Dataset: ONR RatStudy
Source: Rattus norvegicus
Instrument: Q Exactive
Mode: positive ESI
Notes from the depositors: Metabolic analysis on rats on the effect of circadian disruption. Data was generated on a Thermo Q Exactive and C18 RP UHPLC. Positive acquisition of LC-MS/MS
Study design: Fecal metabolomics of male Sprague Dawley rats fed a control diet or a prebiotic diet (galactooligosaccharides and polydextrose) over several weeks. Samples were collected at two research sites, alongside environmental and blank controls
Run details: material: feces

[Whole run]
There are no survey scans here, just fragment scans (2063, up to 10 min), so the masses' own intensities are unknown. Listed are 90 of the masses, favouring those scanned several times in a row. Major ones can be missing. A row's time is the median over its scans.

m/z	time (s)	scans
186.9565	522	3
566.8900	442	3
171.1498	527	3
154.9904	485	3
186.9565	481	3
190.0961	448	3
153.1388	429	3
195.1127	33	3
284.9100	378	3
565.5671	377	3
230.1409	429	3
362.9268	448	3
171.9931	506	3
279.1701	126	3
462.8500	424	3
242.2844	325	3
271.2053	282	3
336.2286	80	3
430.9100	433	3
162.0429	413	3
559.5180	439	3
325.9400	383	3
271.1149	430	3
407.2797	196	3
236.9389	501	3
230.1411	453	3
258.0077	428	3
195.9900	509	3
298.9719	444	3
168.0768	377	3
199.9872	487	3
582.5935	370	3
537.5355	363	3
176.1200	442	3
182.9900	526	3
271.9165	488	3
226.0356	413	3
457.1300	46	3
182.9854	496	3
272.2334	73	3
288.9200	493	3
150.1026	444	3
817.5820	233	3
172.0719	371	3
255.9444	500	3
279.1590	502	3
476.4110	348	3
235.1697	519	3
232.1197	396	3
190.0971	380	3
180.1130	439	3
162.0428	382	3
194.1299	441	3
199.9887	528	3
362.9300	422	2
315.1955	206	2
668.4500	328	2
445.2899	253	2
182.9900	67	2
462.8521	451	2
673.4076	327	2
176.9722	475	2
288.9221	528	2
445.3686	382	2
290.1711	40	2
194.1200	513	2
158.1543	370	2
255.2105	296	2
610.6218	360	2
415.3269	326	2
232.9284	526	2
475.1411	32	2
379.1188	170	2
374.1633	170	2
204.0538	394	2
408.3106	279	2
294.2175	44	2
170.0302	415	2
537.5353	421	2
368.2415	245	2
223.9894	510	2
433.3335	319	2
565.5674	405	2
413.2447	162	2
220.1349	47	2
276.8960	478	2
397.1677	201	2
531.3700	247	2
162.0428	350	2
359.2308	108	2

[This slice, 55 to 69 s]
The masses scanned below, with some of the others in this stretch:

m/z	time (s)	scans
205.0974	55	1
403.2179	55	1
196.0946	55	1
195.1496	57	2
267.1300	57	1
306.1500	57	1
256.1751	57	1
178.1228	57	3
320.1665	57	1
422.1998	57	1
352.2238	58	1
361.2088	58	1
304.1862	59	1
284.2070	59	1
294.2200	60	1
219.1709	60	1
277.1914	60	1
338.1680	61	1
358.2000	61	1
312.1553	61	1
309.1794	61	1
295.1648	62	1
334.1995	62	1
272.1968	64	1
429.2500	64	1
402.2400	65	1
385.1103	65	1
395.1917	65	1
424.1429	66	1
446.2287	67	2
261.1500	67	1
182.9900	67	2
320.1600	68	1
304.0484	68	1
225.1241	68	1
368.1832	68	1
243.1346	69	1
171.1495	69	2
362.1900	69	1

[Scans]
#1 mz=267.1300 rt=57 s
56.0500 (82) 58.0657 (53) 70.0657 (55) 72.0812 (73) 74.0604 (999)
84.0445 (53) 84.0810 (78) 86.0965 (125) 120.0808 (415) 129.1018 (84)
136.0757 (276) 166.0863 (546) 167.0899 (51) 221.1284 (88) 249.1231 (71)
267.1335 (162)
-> Candidate ion formulas, none certain: C8H19N4O6+ 0.72. The first would be C8H18N4O6 as [M+H]+. Assuming C8H19N4O6+: assigned product ions: 129.1018 C6H13N2O+, 86.0965 C5H12N+, 84.0810 C5H10N+, 84.0445 C4H6NO+, 74.0604 C3H8NO+, 72.0812 C4H10N+, 70.0657 C4H8N+, 58.0657 C3H8N+, 56.0500 C3H6N+. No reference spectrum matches.

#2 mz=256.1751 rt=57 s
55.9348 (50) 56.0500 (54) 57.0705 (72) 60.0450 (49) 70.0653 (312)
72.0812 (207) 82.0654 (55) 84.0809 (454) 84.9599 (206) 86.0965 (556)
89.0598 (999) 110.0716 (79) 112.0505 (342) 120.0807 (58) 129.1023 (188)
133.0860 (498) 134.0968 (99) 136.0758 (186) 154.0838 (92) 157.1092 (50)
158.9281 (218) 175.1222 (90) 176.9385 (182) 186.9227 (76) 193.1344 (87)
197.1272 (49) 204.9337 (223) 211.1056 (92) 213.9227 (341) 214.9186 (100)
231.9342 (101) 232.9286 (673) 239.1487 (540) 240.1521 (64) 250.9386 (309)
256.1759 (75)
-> Ion formula C10H26NO6+; adduct and structure open. Class: Organooxygen compounds.
Peak formulas, by exact mass:
- 57.0705: C4H9+
- 89.0598: C4H9O2+
- 133.0860: C6H13O3+
- 239.1487: C10H23O6+ (NH3 lost)
- 256.1759: precursor

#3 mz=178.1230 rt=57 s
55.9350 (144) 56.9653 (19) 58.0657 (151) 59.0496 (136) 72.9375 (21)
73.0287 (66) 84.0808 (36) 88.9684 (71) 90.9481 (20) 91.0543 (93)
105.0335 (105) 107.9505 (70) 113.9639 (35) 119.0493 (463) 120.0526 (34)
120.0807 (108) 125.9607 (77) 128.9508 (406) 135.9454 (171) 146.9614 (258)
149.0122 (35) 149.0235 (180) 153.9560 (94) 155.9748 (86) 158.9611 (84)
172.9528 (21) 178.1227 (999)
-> Tentatively trimethyl(phenacyl)azanium, C[N+](C)(C)CC(=O)c1ccccc1 (C11H16NO, [M]+).

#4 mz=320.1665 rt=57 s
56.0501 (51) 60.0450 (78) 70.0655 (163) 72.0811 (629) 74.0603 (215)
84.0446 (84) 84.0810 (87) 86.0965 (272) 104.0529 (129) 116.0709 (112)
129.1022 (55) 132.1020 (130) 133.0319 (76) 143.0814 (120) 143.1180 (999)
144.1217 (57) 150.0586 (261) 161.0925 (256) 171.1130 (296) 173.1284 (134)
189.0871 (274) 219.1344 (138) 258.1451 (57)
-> Best ion formula, uncertain: C13H26N3O4S+. A better scan would help confirm this.
Peak formulas, by exact mass:
- 56.0501: C3H6N+
- 60.0450: C2H6NO+
- 70.0655: C4H8N+
- 72.0811: C4H10N+
- 74.0603: C3H8NO+
- 84.0446: C4H6NO+
- 84.0810: C5H10N+
- 86.0965: C5H12N+
- 104.0529: C4H10NS+
- 116.0709: C5H10NO2+
- 129.1022: C6H13N2O+
- 132.1020: C6H14NO2+
- 133.0319: C5H9O2S+
- 143.0814: C6H11N2O2+
- 143.1180: C7H15N2O+
- 150.0586: C5H12NO2S+
- 161.0925: C6H13N2O3+
- 171.1130: C8H15N2O2+
- 173.1284: C8H17N2O2+
- 189.0871: C7H13N2O4+
- 219.1344: C9H19N2O4+
- 258.1451: C11H20N3O4+ (C2H6S lost)

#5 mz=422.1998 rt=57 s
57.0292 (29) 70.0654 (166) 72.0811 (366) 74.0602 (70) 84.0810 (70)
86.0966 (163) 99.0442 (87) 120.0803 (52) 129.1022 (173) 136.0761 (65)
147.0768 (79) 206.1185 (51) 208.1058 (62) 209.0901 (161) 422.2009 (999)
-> Fragments with one fitting formula: 86.0966 C5H12N+, 84.0810 C5H10N+, 74.0602 C3H8NO+, 72.0811 C4H10N+, 70.0654 C4H8N+. Possible markers: 86.0966 (leucine or isoleucine immonium), 84.0810 (lysine or pipecolate immonium), 70.0654 (proline immonium). No confident formula. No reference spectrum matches.

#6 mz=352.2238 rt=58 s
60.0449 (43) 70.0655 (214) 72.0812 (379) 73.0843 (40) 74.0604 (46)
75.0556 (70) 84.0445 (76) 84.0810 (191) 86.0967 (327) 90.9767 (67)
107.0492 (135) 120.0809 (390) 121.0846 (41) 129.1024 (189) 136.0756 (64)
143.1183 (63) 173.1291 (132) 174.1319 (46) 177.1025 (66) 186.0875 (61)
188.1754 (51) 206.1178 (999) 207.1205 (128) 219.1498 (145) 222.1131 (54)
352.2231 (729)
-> Best ion formula, uncertain: C18H30N3O4+. This spectrum alone may not be enough to confirm it.
Peak formulas, by exact mass:
- 60.0449: C2H6NO+
- 70.0655: C4H8N+
- 72.0812: C4H10N+
- 74.0604: C3H8NO+
- 75.0556: C2H7N2O+
- 84.0445: C4H6NO+
- 84.0810: C5H10N+
- 86.0967: C5H12N+
- 107.0492: C7H7O+
- 120.0809: C8H10N+
- 129.1024: C6H13N2O+
- 136.0756: C8H10NO+
- 143.1183: C7H15N2O+
- 173.1291: C8H17N2O2+
- 177.1025: C10H13N2O+
- 186.0875: C7H12N3O3+
- 188.1754: C9H22N3O+
- 206.1178: C12H16NO2+
- 219.1498: C13H19N2O+
- 222.1131: C12H16NO3+
- 352.2231: precursor
Ranked candidates for C18H29N3O4 [M+H]+:
- CC(=O)NCCCCNCCCNC(=O)CCc1ccc(O)c(O)c1 (in silico): 8%
- CC(=O)NCCCNCCCCNC(=O)CCc1ccc(O)c(O)c1 (in silico): 3%
- other: 89%

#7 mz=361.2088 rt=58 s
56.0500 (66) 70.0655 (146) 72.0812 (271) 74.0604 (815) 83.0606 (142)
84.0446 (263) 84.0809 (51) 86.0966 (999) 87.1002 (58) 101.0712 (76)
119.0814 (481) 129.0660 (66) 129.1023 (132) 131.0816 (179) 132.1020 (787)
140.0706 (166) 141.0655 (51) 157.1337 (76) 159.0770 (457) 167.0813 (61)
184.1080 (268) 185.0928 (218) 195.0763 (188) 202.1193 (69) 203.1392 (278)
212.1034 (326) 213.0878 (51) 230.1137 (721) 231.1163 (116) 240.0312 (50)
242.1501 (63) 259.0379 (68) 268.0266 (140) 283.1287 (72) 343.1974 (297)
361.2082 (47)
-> C15H29N4O6+; most likely C15H28N4O6 as [M+H]+. No structure assigned.
Peak formulas, by exact mass:
- 56.0500: C3H6N+
- 70.0655: C4H8N+
- 72.0812: C4H10N+
- 74.0604: C3H8NO+
- 83.0606: C4H7N2+
- 84.0446: C4H6NO+
- 84.0809: C5H10N+
- 86.0966: C5H12N+
- 101.0712: C4H9N2O+
- 119.0814: C4H11N2O2+
- 129.0660: C5H9N2O2+
- 129.1023: C6H13N2O+
- 131.0816: C5H11N2O2+
- 132.1020: C6H14NO2+
- 140.0706: C7H10NO2+
- 141.0655: C6H9N2O2+
- 157.1337: C8H17N2O+
- 159.0770: C6H11N2O3+
- 167.0813: C8H11N2O2+
- 184.1080: C8H14N3O2+
- 185.0928: C8H13N2O3+
- 195.0763: C9H11N2O3+
- 202.1193: C8H16N3O3+
- 203.1392: C9H19N2O3+
- 212.1034: C9H14N3O3+
- 213.0878: C9H13N2O4+
- 230.1137: C9H16N3O4+
- 242.1501: C11H20N3O3+
- 283.1287: C13H19N2O5+
- 343.1974: C15H27N4O5+ (H2O lost)
- 361.2082: precursor
Ranked candidates for C15H28N4O6 [M+H]+:
- Thr-Gln-Leu, CC(C)CC(NC(=O)C(CCC(N)=O)NC(=O)C(N)C(C)O)C(=O)O: 17%
- Thr-Gln-Ile, CCC(C)C(NC(=O)C(CCC(N)=O)NC(=O)C(N)C(C)O)C(=O)O: 9%
- other: 74%

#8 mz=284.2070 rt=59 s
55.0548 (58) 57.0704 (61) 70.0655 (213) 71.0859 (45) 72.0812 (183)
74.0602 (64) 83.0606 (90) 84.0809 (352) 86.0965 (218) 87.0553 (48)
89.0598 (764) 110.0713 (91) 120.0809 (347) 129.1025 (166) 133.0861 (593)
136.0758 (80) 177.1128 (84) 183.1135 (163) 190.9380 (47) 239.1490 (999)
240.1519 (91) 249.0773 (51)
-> Ion formula C12H30NO6+; adduct and structure open. Class: Organooxygen compounds. A better scan would help confirm this.
Peak formulas, by exact mass:
- 55.0548: C4H7+
- 57.0704: C4H9+
- 71.0859: C5H11+
- 89.0598: C4H9O2+
- 133.0861: C6H13O3+
- 239.1490: C10H23O6+ (C2H7N lost)

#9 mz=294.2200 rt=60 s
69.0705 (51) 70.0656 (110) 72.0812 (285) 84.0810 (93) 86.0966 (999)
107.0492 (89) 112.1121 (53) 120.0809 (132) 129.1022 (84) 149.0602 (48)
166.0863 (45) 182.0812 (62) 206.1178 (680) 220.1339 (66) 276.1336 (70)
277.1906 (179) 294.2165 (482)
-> C16H28N3O2+; most likely C16H27N3O2 as [M+H]+. No structure assigned.
Peak formulas, by exact mass:
- 69.0705: C5H9+
- 70.0656: C4H8N+
- 72.0812: C4H10N+
- 84.0810: C5H10N+
- 86.0966: C5H12N+
- 107.0492: C7H7O+
- 112.1121: C7H14N+
- 120.0809: C8H10N+
- 129.1022: C6H13N2O+
- 149.0602: C9H9O2+
- 166.0863: C9H12NO2+
- 206.1178: C12H16NO2+ (C4H12N2 lost)
- 220.1339: C13H18NO2+ (C3H10N2 lost)
- 277.1906: C16H25N2O2+ (NH3 lost)
- 294.2165: precursor
Ranked candidates for C16H27N3O2 [M+H]+:
- NCCCCNCCCNC(=O)CCc1ccc(O)cc1 (in silico): 6%
- NCCCCNCCCNC(=O)CCc1ccccc1O (in silico): 5%
- other: 89%

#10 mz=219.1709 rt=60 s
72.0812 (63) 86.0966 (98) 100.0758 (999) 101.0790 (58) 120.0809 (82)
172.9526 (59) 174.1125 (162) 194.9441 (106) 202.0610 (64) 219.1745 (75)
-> Ion formula C10H23N2O3+; adduct and structure open.
Peak formulas, by exact mass:
- 72.0812: C4H10N+
- 86.0966: C5H12N+
- 100.0758: C5H10NO+
- 120.0809: C8H10N+
- 174.1125: C8H16NO3+ (C2H7N lost)

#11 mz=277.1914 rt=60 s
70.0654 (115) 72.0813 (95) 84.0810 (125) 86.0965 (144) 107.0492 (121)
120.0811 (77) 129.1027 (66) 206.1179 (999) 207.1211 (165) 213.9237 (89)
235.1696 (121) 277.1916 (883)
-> Comes out with scan 9, and together they fit one molecule, C16H27N3O2, as [M+H]+ there and [M+H-NH3]+ here. That would make the ion C16H25N2O2+.
Peak formulas, by exact mass:
- 70.0654: C4H8N+
- 72.0813: C4H10N+
- 84.0810: C5H10N+
- 86.0965: C5H12N+
- 107.0492: C7H7O+
- 120.0811: C8H10N+
- 129.1027: C6H13N2O+
- 206.1179: C12H16NO2+ (C4H9N lost)
- 235.1696: C15H23O2+ (CH2N2 lost)
- 277.1916: precursor

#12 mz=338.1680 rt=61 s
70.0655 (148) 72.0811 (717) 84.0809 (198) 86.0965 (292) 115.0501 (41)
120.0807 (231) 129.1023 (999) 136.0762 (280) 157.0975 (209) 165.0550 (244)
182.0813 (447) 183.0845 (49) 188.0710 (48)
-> C16H24N3O5+; most likely C16H23N3O5 as [M+H]+. No structure assigned.
Peak formulas, by exact mass:
- 70.0655: C4H8N+
- 72.0811: C4H10N+
- 84.0809: C5H10N+
- 86.0965: C5H12N+
- 115.0501: C4H7N2O2+
- 120.0807: C8H10N+
- 129.1023: C6H13N2O+
- 136.0762: C8H10NO+
- 157.0975: C7H13N2O2+
- 165.0550: C9H9O3+
- 182.0813: C9H12NO3+
- 188.0710: C11H10NO2+
Ranked candidates for C16H23N3O5 [M+H]+:
- Gly-Val-Tyr, CC(C)C(NC(=O)CN)C(=O)NC(Cc1ccc(O)cc1)C(=O)O: 19%
- Val-Gly-Tyr, CC(C)C(N)C(=O)NCC(=O)NC(Cc1ccc(O)cc1)C(=O)O: 4%
- other: 77%

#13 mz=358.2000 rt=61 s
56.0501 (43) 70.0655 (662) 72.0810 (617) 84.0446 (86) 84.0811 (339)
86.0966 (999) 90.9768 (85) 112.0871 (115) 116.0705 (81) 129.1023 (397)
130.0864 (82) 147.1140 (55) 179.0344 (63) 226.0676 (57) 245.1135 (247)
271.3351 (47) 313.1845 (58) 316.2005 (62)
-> C16H28N3O6+; most likely C16H27N3O6 as [M+H]+. No structure assigned.
Peak formulas, by exact mass:
- 56.0501: C3H6N+
- 70.0655: C4H8N+
- 72.0810: C4H10N+
- 84.0446: C4H6NO+
- 84.0811: C5H10N+
- 86.0966: C5H12N+
- 112.0871: C5H10N3+
- 116.0705: C5H10NO2+
- 129.1023: C6H13N2O+
- 130.0864: C6H12NO2+
- 147.1140: C6H15N2O2+
- 179.0344: C9H7O4+
- 245.1135: C10H17N2O5+

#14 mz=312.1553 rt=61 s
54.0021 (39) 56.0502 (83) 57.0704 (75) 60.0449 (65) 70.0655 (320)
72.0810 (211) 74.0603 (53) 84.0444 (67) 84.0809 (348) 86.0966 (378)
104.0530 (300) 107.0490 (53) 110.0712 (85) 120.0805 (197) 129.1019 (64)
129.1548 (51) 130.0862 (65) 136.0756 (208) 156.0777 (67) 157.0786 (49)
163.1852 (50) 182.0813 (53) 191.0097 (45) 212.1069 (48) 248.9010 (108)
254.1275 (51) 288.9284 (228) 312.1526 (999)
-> Fragments with one fitting formula: 120.0805 C8H10N+, 86.0966 C5H12N+, 84.0809 C5H10N+, 84.0444 C4H6NO+, 74.0603 C3H8NO+, 72.0810 C4H10N+, 70.0655 C4H8N+, 60.0449 C2H6NO+, 57.0704 C4H9+, 56.0502 C3H6N+. Possible markers: 120.0805 (phenylalanine immonium), 86.0966 (leucine or isoleucine immonium), 84.0809 (lysine or pipecolate immonium). Candidate ion formulas, none certain: C14H22N3O5+ 0.17. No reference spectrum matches.

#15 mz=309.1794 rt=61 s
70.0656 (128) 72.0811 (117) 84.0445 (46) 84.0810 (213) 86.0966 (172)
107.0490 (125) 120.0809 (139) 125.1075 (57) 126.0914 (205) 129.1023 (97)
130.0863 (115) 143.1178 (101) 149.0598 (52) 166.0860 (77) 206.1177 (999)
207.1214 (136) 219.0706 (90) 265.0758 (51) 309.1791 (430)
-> Best ion formula, uncertain: C16H25N2O4+.
Peak formulas, by exact mass:
- 70.0656: C4H8N+
- 72.0811: C4H10N+
- 84.0445: C4H6NO+
- 84.0810: C5H10N+
- 86.0966: C5H12N+
- 107.0490: C7H7O+
- 120.0809: C8H10N+
- 125.1075: C7H13N2+
- 126.0914: C7H12NO+
- 129.1023: C6H13N2O+
- 130.0863: C6H12NO2+
- 143.1178: C7H15N2O+
- 149.0598: C9H9O2+
- 166.0860: C9H12NO2+
- 206.1177: C12H16NO2+
- 309.1791: precursor

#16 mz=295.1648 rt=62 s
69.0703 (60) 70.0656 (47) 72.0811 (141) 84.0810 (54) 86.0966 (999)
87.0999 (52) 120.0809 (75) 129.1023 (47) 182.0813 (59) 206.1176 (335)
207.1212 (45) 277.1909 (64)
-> C15H23N2O4+; most likely C15H22N2O4 as [M+H]+. No structure assigned. Class: Carboxylic acids and derivatives.
Peak formulas, by exact mass:
- 69.0703: C5H9+
- 70.0656: C4H8N+
- 72.0811: C4H10N+
- 84.0810: C5H10N+
- 86.0966: C5H12N+
- 120.0809: C8H10N+
- 129.1023: C6H13N2O+
- 182.0813: C9H12NO3+
- 206.1176: C12H16NO2+ (C3H7NO2 lost)
Ranked candidates for C15H22N2O4 [M+H]+:
- Ile-Tyr, CCC(C)C(N)C(=O)NC(Cc1ccc(O)cc1)C(=O)O: 7%
- H-Leu-Tyr-OH, CC(C)CC(N)C(=O)NC(Cc1ccc(O)cc1)C(=O)O: 5%
- other: 88%

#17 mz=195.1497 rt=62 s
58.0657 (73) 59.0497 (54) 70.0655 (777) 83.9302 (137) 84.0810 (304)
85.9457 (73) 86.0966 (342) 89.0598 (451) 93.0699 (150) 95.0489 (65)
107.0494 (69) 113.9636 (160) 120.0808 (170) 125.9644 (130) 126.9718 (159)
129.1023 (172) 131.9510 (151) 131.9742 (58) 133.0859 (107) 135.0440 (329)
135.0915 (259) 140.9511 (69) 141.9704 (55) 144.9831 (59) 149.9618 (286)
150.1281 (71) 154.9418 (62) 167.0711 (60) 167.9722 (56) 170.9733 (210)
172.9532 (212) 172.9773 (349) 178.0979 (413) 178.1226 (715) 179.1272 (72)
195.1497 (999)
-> Ion formula C11H19N2O+; adduct and structure open. A better scan would help confirm this.

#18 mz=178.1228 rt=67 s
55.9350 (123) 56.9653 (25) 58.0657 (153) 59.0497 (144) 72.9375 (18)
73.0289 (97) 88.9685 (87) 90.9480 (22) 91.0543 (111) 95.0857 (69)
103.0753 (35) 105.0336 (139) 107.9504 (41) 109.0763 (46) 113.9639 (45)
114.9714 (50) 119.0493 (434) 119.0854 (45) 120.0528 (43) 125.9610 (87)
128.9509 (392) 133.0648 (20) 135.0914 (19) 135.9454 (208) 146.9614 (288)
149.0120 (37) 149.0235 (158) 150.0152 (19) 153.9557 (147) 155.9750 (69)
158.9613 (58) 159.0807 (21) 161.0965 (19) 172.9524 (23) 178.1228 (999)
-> Tentatively trimethyl(phenacyl)azanium, C[N+](C)(C)CC(=O)c1ccccc1 (C11H16NO, [M]+).

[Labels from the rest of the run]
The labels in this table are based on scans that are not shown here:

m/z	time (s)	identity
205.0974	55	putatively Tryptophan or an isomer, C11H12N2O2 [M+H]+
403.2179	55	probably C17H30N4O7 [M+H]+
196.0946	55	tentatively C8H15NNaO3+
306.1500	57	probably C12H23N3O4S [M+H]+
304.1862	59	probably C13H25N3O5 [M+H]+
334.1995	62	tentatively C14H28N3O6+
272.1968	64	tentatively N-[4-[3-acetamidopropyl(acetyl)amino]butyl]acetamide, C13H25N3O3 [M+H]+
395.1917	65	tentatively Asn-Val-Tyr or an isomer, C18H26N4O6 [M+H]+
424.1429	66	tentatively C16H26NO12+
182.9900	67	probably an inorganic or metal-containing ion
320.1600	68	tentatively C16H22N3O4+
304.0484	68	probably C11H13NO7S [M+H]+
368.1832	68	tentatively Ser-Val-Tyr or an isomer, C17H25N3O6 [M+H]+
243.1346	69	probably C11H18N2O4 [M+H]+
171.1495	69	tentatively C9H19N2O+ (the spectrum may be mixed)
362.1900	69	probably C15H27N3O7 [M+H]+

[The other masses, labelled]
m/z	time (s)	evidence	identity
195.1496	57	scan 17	probably C11H19N2O+
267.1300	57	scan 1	unknown
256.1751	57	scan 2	C10H26NO6+
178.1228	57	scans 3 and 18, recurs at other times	tentatively trimethyl(phenacyl)azanium, C11H16NO [M]+ (perhaps background, or a peak's tail)
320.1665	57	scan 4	tentatively C13H26N3O4S+
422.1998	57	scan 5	unknown
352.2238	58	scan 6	tentatively C18H30N3O4+
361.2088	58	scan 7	probably C15H28N4O6 [M+H]+
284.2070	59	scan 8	probably C12H30NO6+
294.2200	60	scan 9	probably C16H27N3O2 [M+H]+
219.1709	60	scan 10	C10H23N2O3+
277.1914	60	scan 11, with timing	probably [M+H-NH3]+ of the molecule that gives 294.2200 (C16H27N3O2)
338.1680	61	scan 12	probably C16H23N3O5 [M+H]+
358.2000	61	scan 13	probably C16H27N3O6 [M+H]+
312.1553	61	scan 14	unknown
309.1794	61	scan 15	tentatively C16H25N2O4+
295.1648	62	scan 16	probably C15H22N2O4 [M+H]+
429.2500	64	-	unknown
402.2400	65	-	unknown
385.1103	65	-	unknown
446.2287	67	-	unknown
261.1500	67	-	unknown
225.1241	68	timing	probably [M+H-H2O]+ of the molecule that gives 243.1346 (C11H18N2O4)

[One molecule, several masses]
- At 60 s, 2 masses probably come from one molecule, C16H27N3O2: 294.2200 [M+H]+ and 277.1914 [M+H-NH3]+.
- At 69 s, 2 masses probably come from one molecule, C11H18N2O4: 243.1346 [M+H]+ and 225.1241 [M+H-H2O]+.